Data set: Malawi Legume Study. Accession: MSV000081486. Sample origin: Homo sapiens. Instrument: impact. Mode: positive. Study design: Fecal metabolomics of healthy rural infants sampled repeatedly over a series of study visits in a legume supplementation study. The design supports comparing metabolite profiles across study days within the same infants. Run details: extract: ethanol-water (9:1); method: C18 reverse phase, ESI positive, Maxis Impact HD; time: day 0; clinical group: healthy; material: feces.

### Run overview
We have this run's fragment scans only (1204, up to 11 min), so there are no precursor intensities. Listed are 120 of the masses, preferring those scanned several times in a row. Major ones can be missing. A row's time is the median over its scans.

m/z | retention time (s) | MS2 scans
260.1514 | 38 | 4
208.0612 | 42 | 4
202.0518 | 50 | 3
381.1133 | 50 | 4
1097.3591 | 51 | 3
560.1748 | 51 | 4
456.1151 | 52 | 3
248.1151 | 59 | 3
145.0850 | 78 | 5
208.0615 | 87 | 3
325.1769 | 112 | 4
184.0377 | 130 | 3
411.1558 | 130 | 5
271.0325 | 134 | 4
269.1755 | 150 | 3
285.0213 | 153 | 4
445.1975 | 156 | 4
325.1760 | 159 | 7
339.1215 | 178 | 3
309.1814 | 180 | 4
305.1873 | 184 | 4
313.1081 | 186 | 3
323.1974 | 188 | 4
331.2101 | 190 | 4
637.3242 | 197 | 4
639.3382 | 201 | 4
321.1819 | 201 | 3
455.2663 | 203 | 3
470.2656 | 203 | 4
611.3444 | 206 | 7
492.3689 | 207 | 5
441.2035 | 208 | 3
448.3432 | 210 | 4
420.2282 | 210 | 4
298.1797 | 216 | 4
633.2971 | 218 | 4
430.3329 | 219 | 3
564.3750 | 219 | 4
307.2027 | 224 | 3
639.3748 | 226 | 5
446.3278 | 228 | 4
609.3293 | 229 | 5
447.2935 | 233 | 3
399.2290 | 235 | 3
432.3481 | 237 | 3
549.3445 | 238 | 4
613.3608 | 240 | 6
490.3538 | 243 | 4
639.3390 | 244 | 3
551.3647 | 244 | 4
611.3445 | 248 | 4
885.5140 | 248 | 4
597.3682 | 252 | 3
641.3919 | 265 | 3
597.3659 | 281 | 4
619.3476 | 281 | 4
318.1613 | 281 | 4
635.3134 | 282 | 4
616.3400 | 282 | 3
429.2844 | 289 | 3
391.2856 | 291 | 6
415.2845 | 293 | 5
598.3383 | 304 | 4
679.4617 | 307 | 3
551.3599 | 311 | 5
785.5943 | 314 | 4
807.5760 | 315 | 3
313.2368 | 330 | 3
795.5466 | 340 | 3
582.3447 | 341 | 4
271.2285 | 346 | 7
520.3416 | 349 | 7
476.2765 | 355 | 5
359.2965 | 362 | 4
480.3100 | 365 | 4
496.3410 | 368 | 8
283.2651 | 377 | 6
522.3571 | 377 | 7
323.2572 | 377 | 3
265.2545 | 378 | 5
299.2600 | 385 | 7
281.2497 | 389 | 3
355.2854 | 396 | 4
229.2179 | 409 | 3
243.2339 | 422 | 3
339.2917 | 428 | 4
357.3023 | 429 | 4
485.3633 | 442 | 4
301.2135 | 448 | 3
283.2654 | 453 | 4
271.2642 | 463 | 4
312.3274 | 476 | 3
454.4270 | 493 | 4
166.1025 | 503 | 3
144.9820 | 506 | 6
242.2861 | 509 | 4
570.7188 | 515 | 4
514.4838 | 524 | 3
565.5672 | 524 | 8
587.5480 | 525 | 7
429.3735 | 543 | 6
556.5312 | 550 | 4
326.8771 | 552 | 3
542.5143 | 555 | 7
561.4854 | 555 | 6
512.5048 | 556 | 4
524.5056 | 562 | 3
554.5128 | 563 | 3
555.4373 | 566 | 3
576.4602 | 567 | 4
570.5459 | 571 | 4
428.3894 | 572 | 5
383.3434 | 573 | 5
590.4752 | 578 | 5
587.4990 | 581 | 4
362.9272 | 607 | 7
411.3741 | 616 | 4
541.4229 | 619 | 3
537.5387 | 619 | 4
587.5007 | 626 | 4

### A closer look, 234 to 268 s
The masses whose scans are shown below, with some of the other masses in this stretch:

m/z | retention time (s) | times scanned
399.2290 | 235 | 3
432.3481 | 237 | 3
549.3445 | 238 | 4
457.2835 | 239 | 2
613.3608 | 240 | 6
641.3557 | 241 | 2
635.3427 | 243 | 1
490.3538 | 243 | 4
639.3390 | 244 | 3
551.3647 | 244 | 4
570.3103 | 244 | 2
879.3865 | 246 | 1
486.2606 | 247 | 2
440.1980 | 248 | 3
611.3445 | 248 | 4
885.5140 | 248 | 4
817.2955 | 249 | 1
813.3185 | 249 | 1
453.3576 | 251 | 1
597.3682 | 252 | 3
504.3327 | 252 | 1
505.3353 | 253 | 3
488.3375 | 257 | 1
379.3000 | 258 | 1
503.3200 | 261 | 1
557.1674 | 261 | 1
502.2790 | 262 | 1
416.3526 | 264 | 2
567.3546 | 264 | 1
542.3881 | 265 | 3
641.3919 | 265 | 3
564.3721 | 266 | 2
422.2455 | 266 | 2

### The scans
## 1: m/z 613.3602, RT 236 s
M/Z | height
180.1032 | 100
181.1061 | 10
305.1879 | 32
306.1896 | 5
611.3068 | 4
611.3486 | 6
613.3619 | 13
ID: Ion formula probably C33H49N4O7+. (p = 0.70). Likely class: Tetrapyrroles and derivatives.
Peak assignments: 180.1032: C10H14NO2+; 613.3619: C33H49N4O7+ precursor

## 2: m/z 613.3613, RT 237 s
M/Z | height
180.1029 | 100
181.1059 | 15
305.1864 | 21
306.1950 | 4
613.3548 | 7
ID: Ion formula probably C33H49N4O7+. (p = 0.70).
Peak assignments: 180.1029: C10H14NO2+; 305.1864: C17H25N2O3+; 613.3548: C33H49N4O7+ precursor

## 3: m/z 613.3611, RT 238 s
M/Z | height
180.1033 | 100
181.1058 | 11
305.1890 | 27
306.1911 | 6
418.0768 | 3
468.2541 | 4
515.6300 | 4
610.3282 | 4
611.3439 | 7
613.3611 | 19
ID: Ion formula probably C33H49N4O7+. (p = 0.70).
Peak assignments: 180.1033: C10H14NO2+; 305.1890: C22H25O+; 613.3611: C33H49N4O7+ precursor

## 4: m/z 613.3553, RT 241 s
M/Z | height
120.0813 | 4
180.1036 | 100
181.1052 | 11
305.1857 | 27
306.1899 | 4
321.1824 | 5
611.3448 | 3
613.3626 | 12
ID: Ion C33H49N4O7+, likely [M+H]+ of C33H48N4O7; structure open.

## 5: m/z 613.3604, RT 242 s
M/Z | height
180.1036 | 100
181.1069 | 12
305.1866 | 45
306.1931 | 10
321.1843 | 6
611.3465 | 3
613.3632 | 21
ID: Ion C33H49N4O7+, likely [M+H]+ of C33H48N4O7; structure open.

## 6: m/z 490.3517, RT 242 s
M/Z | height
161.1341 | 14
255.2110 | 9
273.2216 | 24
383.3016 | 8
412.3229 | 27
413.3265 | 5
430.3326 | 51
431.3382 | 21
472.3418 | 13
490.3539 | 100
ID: The ion is C29H48NO5+. (p = 1.00). Likely class: Steroids and steroid derivatives.
Peak assignments: 255.2110: C19H27+; 273.2216: C19H29O+; 412.3229: C27H42NO2+ (loss of C2H6O3); 430.3326: C27H44NO3+ (loss of C2H4O2); 472.3418: C29H46NO4+ (loss of H2O); 490.3539: C29H48NO5+ precursor

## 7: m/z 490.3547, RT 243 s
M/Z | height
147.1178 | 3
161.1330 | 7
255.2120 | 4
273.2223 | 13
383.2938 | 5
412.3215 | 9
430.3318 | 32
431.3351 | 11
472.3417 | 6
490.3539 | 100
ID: Ion C29H48NO5+, likely [M+H]+ of C29H47NO5; structure open. (p = 0.93). Likely class: Steroids and steroid derivatives.
Chance of each structure for C29H47NO5 [M+H]+: CC(=O)OC1CC(CO)CNC12OC1CC3C4CCC5CC(O)CCC5(C)C4CCC3(C)C1C2C (in silico) 0.15; CC(=O)OC1CCC2(C)C(CCC3C2CCC2(C)C3CC3OC4(NCC(CO)CC4O)C(C)C32)C1 (in silico) 0.03; something else 0.82
Peak assignments: 147.1178: C11H15+; 161.1330: C12H17+; 255.2120: C19H27+; 273.2223: C19H29O+; 383.2938: C26H39O2+ (loss of C3H9NO3); 412.3215: C27H42NO2+ (loss of C2H6O3); 430.3318: C27H44NO3+ (loss of C2H4O2); 472.3417: C29H46NO4+ (loss of H2O); 490.3539: C29H48NO5+ precursor

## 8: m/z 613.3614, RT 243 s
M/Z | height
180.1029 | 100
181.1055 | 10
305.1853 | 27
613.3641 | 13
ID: Ion formula probably C33H49N4O7+. (p = 0.70).
Peak assignments: 180.1029: C10H14NO2+; 305.1853: C17H25N2O3+; 613.3641: C33H49N4O7+ precursor

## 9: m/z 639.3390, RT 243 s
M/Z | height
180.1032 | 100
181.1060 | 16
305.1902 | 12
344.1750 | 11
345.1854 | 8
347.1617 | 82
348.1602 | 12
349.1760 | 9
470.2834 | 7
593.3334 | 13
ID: Ion C34H47N4O8+, likely [M+H]+ of C34H46N4O8; structure open. (p = 0.72).
Peak assignments: 180.1032: C10H14NO2+; 305.1902: C22H25O+; 344.1750: C22H22N3O+; 345.1854: C24H25O2+; 348.1602: C22H22NO3+; 349.1760: C18H25N2O5+; 593.3334: C33H45N4O6+ (loss of CH2O2)

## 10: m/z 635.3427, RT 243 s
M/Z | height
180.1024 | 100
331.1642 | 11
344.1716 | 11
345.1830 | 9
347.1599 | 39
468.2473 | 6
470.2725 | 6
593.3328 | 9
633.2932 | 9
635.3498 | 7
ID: Appears at about the same time as scan 4, and together they fit one molecule, C33H48N4O7, as [M+H]+ there and [M+Na]+ here. That would make the ion C33H48N4NaO7+.
Peak assignments: 180.1024: C10H14NO2+

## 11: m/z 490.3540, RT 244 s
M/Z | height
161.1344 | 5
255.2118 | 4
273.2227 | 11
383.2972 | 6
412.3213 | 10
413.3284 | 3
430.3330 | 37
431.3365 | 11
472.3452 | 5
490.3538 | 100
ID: Ion C29H48NO5+, likely [M+H]+ of C29H47NO5; structure open. (p = 0.94). Likely class: Steroids and steroid derivatives.
Chance of each structure for C29H47NO5 [M+H]+: CC(=O)OC1CC(CO)CNC12OC1CC3C4CCC5CC(O)CCC5(C)C4CCC3(C)C1C2C (in silico) 0.15; CC(=O)OC1CCC2(C)C(CCC3C2CCC2(C)C3CC3OC4(NCC(CO)CC4O)C(C)C32)C1 (in silico) 0.03; something else 0.82
Peak assignments: 255.2118: C19H27+; 273.2227: C19H29O+; 383.2972: C26H39O2+ (loss of C3H9NO3); 412.3213: C27H42NO2+ (loss of C2H6O3); 413.3284: C24H45O5+ (loss of C5H3N); 430.3330: C27H44NO3+ (loss of C2H4O2); 472.3452: C29H46NO4+ (loss of H2O); 490.3538: C29H48NO5+ precursor

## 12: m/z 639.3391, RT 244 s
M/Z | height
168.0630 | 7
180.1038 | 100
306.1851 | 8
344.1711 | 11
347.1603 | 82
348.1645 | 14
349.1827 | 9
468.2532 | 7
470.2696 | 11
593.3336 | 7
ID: Ion C34H47N4O8+, likely [M+H]+ of C34H46N4O8; structure open.

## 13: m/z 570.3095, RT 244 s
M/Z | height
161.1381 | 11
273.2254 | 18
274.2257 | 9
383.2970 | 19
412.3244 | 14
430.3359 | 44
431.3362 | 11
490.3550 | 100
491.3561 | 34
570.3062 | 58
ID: Ion C29H48NO8S+, likely [M+H]+ of C29H47NO8S; structure open. (p = 0.90). Likely class: Steroids and steroid derivatives.
Peak assignments: 273.2254: C16H33OS+; 490.3550: C29H48NO5+ (loss of SO3); 570.3062: C29H48NO8S+ precursor

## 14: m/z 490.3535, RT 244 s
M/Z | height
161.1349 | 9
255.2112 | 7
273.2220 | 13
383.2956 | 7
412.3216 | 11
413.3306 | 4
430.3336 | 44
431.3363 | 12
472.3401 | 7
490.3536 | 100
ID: Ion C29H48NO5+, likely [M+H]+ of C29H47NO5; structure open. (p = 0.94). Likely class: Steroids and steroid derivatives.
Chance of each structure for C29H47NO5 [M+H]+: CC(=O)OC1CC(CO)CNC12OC1CC3C4CCC5CC(O)CCC5(C)C4CCC3(C)C1C2C (in silico) 0.15; CC(=O)OC1CCC2(C)C(CCC3C2CCC2(C)C3CC3OC4(NCC(CO)CC4O)C(C)C32)C1 (in silico) 0.03; something else 0.82
Peak assignments: 255.2112: C19H27+; 273.2220: C19H29O+; 383.2956: C26H39O2+ (loss of C3H9NO3); 412.3216: C27H42NO2+ (loss of C2H6O3); 430.3336: C27H44NO3+ (loss of C2H4O2); 472.3401: C29H46NO4+ (loss of H2O); 490.3536: C29H48NO5+ precursor

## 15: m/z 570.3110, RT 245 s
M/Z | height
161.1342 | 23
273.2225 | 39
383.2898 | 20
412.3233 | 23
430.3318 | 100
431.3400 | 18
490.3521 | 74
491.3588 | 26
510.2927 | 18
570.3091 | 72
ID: Ion formula probably C29H48NO8S+. (p = 0.54).
Peak assignments: 273.2225: C19H29O+; 490.3521: C29H48NO5+ (loss of SO3); 510.2927: C27H44NO6S+ (loss of C2H4O2); 570.3091: C29H48NO8S+ precursor

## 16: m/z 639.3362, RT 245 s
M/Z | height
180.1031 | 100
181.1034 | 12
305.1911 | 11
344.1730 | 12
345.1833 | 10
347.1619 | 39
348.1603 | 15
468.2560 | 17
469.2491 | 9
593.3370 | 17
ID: Ion C34H47N4O8+, likely [M+H]+ of C34H46N4O8; structure open. This scan alone may not settle the call. (p = 0.71).
Peak assignments: 180.1031: C10H14NO2+; 305.1911: C22H25O+; 348.1603: C22H22NO3+; 593.3370: C33H45N4O6+ (loss of CH2O2)

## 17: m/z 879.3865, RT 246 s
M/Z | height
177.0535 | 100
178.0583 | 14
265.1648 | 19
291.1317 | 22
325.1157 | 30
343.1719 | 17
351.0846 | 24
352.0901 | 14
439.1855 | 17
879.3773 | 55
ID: Ion C48H55N4O12+, likely [M+H]+ of C48H54N4O12; structure open. This scan alone may not settle the call. (p = 0.75)

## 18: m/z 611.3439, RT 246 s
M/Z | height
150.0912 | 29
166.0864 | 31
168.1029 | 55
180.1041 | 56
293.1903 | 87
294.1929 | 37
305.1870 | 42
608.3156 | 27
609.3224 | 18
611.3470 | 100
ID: Ion C33H47N4O7+, likely [M+H]+ of C33H46N4O7; structure open. (p = 0.79). Likely class: Tetrapyrroles and derivatives. This scan alone may not settle the call.
Peak assignments: 150.0912: C9H12NO+; 166.0864: C9H12NO2+; 168.1029: C9H14NO2+; 293.1903: C21H25O+; 305.1870: C17H25N2O3+; 611.3470: C33H47N4O7+ precursor

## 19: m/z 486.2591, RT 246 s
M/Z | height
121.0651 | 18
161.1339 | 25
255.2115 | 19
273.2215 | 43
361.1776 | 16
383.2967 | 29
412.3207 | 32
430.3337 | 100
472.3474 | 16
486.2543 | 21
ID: By mass alone: 161.1339 C12H17+.

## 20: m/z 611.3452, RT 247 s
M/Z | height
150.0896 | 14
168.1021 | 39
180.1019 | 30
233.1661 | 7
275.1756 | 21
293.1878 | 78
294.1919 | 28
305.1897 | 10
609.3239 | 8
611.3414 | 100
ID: Ion C33H47N4O7+, likely [M+H]+ of C33H46N4O7; structure open. (p = 0.79). Likely class: Tetrapyrroles and derivatives.
Peak assignments: 168.1021: C9H14NO2+; 180.1019: C10H14NO2+; 233.1661: C14H21N2O+; 275.1756: C16H23N2O2+; 305.1897: C22H25O+; 611.3414: C33H47N4O7+ precursor

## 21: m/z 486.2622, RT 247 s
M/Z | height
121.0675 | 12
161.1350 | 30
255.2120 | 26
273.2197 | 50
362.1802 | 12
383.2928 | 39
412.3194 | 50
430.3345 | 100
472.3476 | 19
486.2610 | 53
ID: No confident match or formula.

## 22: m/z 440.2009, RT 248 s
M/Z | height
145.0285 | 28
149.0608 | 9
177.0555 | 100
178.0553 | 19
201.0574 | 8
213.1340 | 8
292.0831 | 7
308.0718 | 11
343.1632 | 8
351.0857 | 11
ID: No confident match or formula.

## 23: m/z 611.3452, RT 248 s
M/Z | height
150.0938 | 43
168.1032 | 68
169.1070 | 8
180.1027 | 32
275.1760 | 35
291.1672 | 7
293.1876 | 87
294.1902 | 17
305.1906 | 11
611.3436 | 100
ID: Ion C33H47N4O7+, likely [M+H]+ of C33H46N4O7; structure open. (p = 0.81). Likely class: Tetrapyrroles and derivatives.
Peak assignments: 168.1032: C9H14NO2+; 180.1027: C10H14NO2+; 275.1760: C16H23N2O2+; 291.1672: C11H23N4O5+; 293.1876: C16H25N2O3+; 305.1906: C22H25O+; 611.3436: C33H47N4O7+ precursor

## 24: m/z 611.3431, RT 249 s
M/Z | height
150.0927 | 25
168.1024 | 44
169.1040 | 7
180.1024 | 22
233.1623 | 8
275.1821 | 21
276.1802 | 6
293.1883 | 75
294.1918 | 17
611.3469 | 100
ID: Ion C33H47N4O7+, likely [M+H]+ of C33H46N4O7; structure open. (p = 0.79). Likely class: Tetrapyrroles and derivatives. This scan alone may not settle the call.
Peak assignments: 168.1024: C9H14NO2+; 180.1024: C10H14NO2+; 276.1802: C13H26NO5+; 611.3469: C33H47N4O7+ precursor

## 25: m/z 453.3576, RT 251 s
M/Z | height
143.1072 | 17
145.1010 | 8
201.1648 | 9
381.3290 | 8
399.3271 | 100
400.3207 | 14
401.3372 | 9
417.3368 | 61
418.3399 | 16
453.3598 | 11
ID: Ion C27H49O5+, likely [M+H]+ of C27H48O5; structure open. (p = 0.74). Likely class: Steroids and steroid derivatives.
Peak assignments: 143.1072: C8H15O2+; 145.1010: C11H13+; 201.1648: C15H21+; 399.3271: C27H43O2+ (loss of 3 H2O); 417.3368: C27H45O3+ (loss of 2 H2O); 453.3598: C27H49O5+ precursor

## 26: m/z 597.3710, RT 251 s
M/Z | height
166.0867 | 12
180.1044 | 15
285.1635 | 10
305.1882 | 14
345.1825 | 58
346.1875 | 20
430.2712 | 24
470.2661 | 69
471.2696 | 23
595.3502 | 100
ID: The ion is C33H49N4O6+. (p = 0.93). Likely class: Tetrapyrroles and derivatives.
Peak assignments: 166.0867: C9H12NO2+; 285.1635: C22H21+

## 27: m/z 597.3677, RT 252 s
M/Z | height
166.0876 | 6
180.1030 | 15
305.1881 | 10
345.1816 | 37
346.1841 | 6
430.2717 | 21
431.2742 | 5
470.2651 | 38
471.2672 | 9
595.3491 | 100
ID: The ion is C33H49N4O6+. (p = 0.93). Likely class: Tetrapyrroles and derivatives.
Peak assignments: 166.0876: C9H12NO2+; 180.1030: C10H14NO2+; 345.1816: C19H25N2O4+; 470.2651: C26H36N3O5+ (loss of C7H13NO)

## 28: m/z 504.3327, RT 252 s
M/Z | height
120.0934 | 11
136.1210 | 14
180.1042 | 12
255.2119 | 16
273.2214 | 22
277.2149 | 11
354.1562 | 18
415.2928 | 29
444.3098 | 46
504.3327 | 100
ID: Ion formula probably C29H46NO6+.

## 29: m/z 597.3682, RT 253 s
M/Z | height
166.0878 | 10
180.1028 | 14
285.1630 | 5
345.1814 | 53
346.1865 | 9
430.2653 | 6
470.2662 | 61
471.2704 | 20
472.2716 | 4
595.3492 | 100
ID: The ion is C33H49N4O6+. (p = 0.93). Likely class: Tetrapyrroles and derivatives.
Peak assignments: 180.1028: C10H14NO2+; 285.1630: C22H21+; 345.1814: C19H25N2O4+

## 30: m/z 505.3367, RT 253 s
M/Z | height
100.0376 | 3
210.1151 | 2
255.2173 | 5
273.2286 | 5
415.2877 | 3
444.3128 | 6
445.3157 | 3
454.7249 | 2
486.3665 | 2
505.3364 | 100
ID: Ion formula probably C29H46NO6+. The selected precursor is its M+1 isotope peak.

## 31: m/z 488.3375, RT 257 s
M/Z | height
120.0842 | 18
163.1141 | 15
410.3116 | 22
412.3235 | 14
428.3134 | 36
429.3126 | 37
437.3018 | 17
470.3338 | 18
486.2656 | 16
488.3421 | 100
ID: Unknown.

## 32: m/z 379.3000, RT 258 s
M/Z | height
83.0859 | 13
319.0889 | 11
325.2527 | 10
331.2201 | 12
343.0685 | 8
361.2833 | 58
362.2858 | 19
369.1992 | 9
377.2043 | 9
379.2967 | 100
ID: By mass alone: 83.0859 C6H11+.

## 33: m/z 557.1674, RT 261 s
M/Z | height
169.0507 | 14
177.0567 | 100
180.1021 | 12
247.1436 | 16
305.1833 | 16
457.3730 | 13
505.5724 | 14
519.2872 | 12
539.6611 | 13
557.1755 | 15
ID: Ion formula probably C26H30NaO12+. This scan alone may not settle the call. Some main peaks are unassigned, so the spectrum may be mixed.

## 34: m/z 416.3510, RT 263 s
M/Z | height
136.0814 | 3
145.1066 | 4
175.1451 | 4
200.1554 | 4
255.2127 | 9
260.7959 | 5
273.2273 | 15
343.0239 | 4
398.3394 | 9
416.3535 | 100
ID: Ion formula probably C27H46NO2+.

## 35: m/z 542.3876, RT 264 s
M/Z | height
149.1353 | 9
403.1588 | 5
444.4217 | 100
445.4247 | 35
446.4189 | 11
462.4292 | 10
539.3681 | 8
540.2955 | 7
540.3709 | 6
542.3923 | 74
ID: Ion C30H56NO5S+, likely [M+H]+ of C30H55NO5S; structure open. (p = 0.86). Likely class: Steroids and steroid derivatives. This scan alone may not settle the call.
Peak assignments: 444.4217: C30H54NO+ (loss of H2O4S); 462.4292: C30H56NO2+ (loss of SO3); 542.3923: C30H56NO5S+ precursor

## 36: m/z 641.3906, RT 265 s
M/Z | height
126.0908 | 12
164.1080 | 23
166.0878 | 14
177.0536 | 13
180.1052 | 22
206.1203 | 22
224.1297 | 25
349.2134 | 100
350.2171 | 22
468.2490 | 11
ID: Ion formula probably C35H53N4O7+. This scan alone may not settle the call. (p = 0.77).
Peak assignments: 126.0908: C7H12NO+; 164.1080: C10H14NO+; 224.1297: C12H18NO3+; 349.2134: C19H29N2O4+; 468.2490: C26H34N3O5+ (loss of C9H19NO2)

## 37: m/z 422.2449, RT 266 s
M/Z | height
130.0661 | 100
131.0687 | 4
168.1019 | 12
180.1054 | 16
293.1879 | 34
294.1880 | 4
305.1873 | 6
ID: Ion C25H32N3O3+, likely [M+H]+ of C25H31N3O3; structure open. (p = 0.87).
Peak assignments: 130.0661: C9H8N+; 168.1019: C9H14NO2+; 305.1873: C17H25N2O3+ (loss of C8H7N)

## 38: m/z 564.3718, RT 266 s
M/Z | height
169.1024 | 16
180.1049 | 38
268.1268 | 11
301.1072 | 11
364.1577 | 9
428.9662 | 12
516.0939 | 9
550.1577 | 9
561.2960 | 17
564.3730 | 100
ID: Comes out with scan 35, and together they fit one molecule, C30H55NO5S, as [M+H]+ there and [M+Na]+ here. The ion is then C30H55NNaO5S+.

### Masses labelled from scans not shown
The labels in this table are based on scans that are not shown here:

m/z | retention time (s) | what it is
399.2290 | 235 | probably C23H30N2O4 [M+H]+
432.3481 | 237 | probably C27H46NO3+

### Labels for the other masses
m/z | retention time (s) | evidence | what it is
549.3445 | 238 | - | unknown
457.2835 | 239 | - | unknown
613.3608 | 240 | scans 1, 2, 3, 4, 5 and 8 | probably C33H48N4O7 [M+H]+
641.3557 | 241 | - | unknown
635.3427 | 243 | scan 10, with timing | probably [M+Na]+ of the molecule that gives 613.3608 (C33H48N4O7)
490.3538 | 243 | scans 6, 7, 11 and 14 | probably C29H47NO5 [M+H]+
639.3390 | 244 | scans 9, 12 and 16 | probably C34H46N4O8 [M+H]+
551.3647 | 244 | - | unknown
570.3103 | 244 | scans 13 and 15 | probably C29H47NO8S [M+H]+
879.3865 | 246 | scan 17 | probably C48H54N4O12 [M+H]+
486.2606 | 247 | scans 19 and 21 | unknown
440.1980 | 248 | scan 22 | unknown
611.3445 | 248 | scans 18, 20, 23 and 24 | probably C33H46N4O7 [M+H]+
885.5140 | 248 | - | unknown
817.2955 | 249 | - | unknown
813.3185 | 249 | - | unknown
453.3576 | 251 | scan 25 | probably C27H48O5 [M+H]+
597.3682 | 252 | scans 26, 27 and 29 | C33H49N4O6+
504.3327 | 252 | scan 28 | tentatively C29H46NO6+
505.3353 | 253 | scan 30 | perhaps an isotope peak of C29H46NO6+
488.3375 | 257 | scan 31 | unknown
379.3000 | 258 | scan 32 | unknown
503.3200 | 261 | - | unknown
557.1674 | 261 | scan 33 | tentatively C26H30NaO12+ (the spectrum may be mixed)
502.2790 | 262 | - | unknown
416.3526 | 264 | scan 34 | tentatively C27H46NO2+
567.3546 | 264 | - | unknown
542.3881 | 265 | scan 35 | probably C30H55NO5S [M+H]+
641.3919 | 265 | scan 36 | tentatively C35H53N4O7+
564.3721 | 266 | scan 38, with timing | probably [M+Na]+ of the molecule that gives 542.3881 (C30H55NO5S)
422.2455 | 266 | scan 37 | probably C25H31N3O3 [M+H]+

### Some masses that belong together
- At 240 s, 2 masses probably come from one molecule, C33H48N4O7: 613.3608 [M+H]+ and 635.3427 [M+Na]+.
- At 265 s, 2 masses probably come from one molecule, C30H55NO5S: 542.3881 [M+H]+ and 564.3721 [M+Na]+.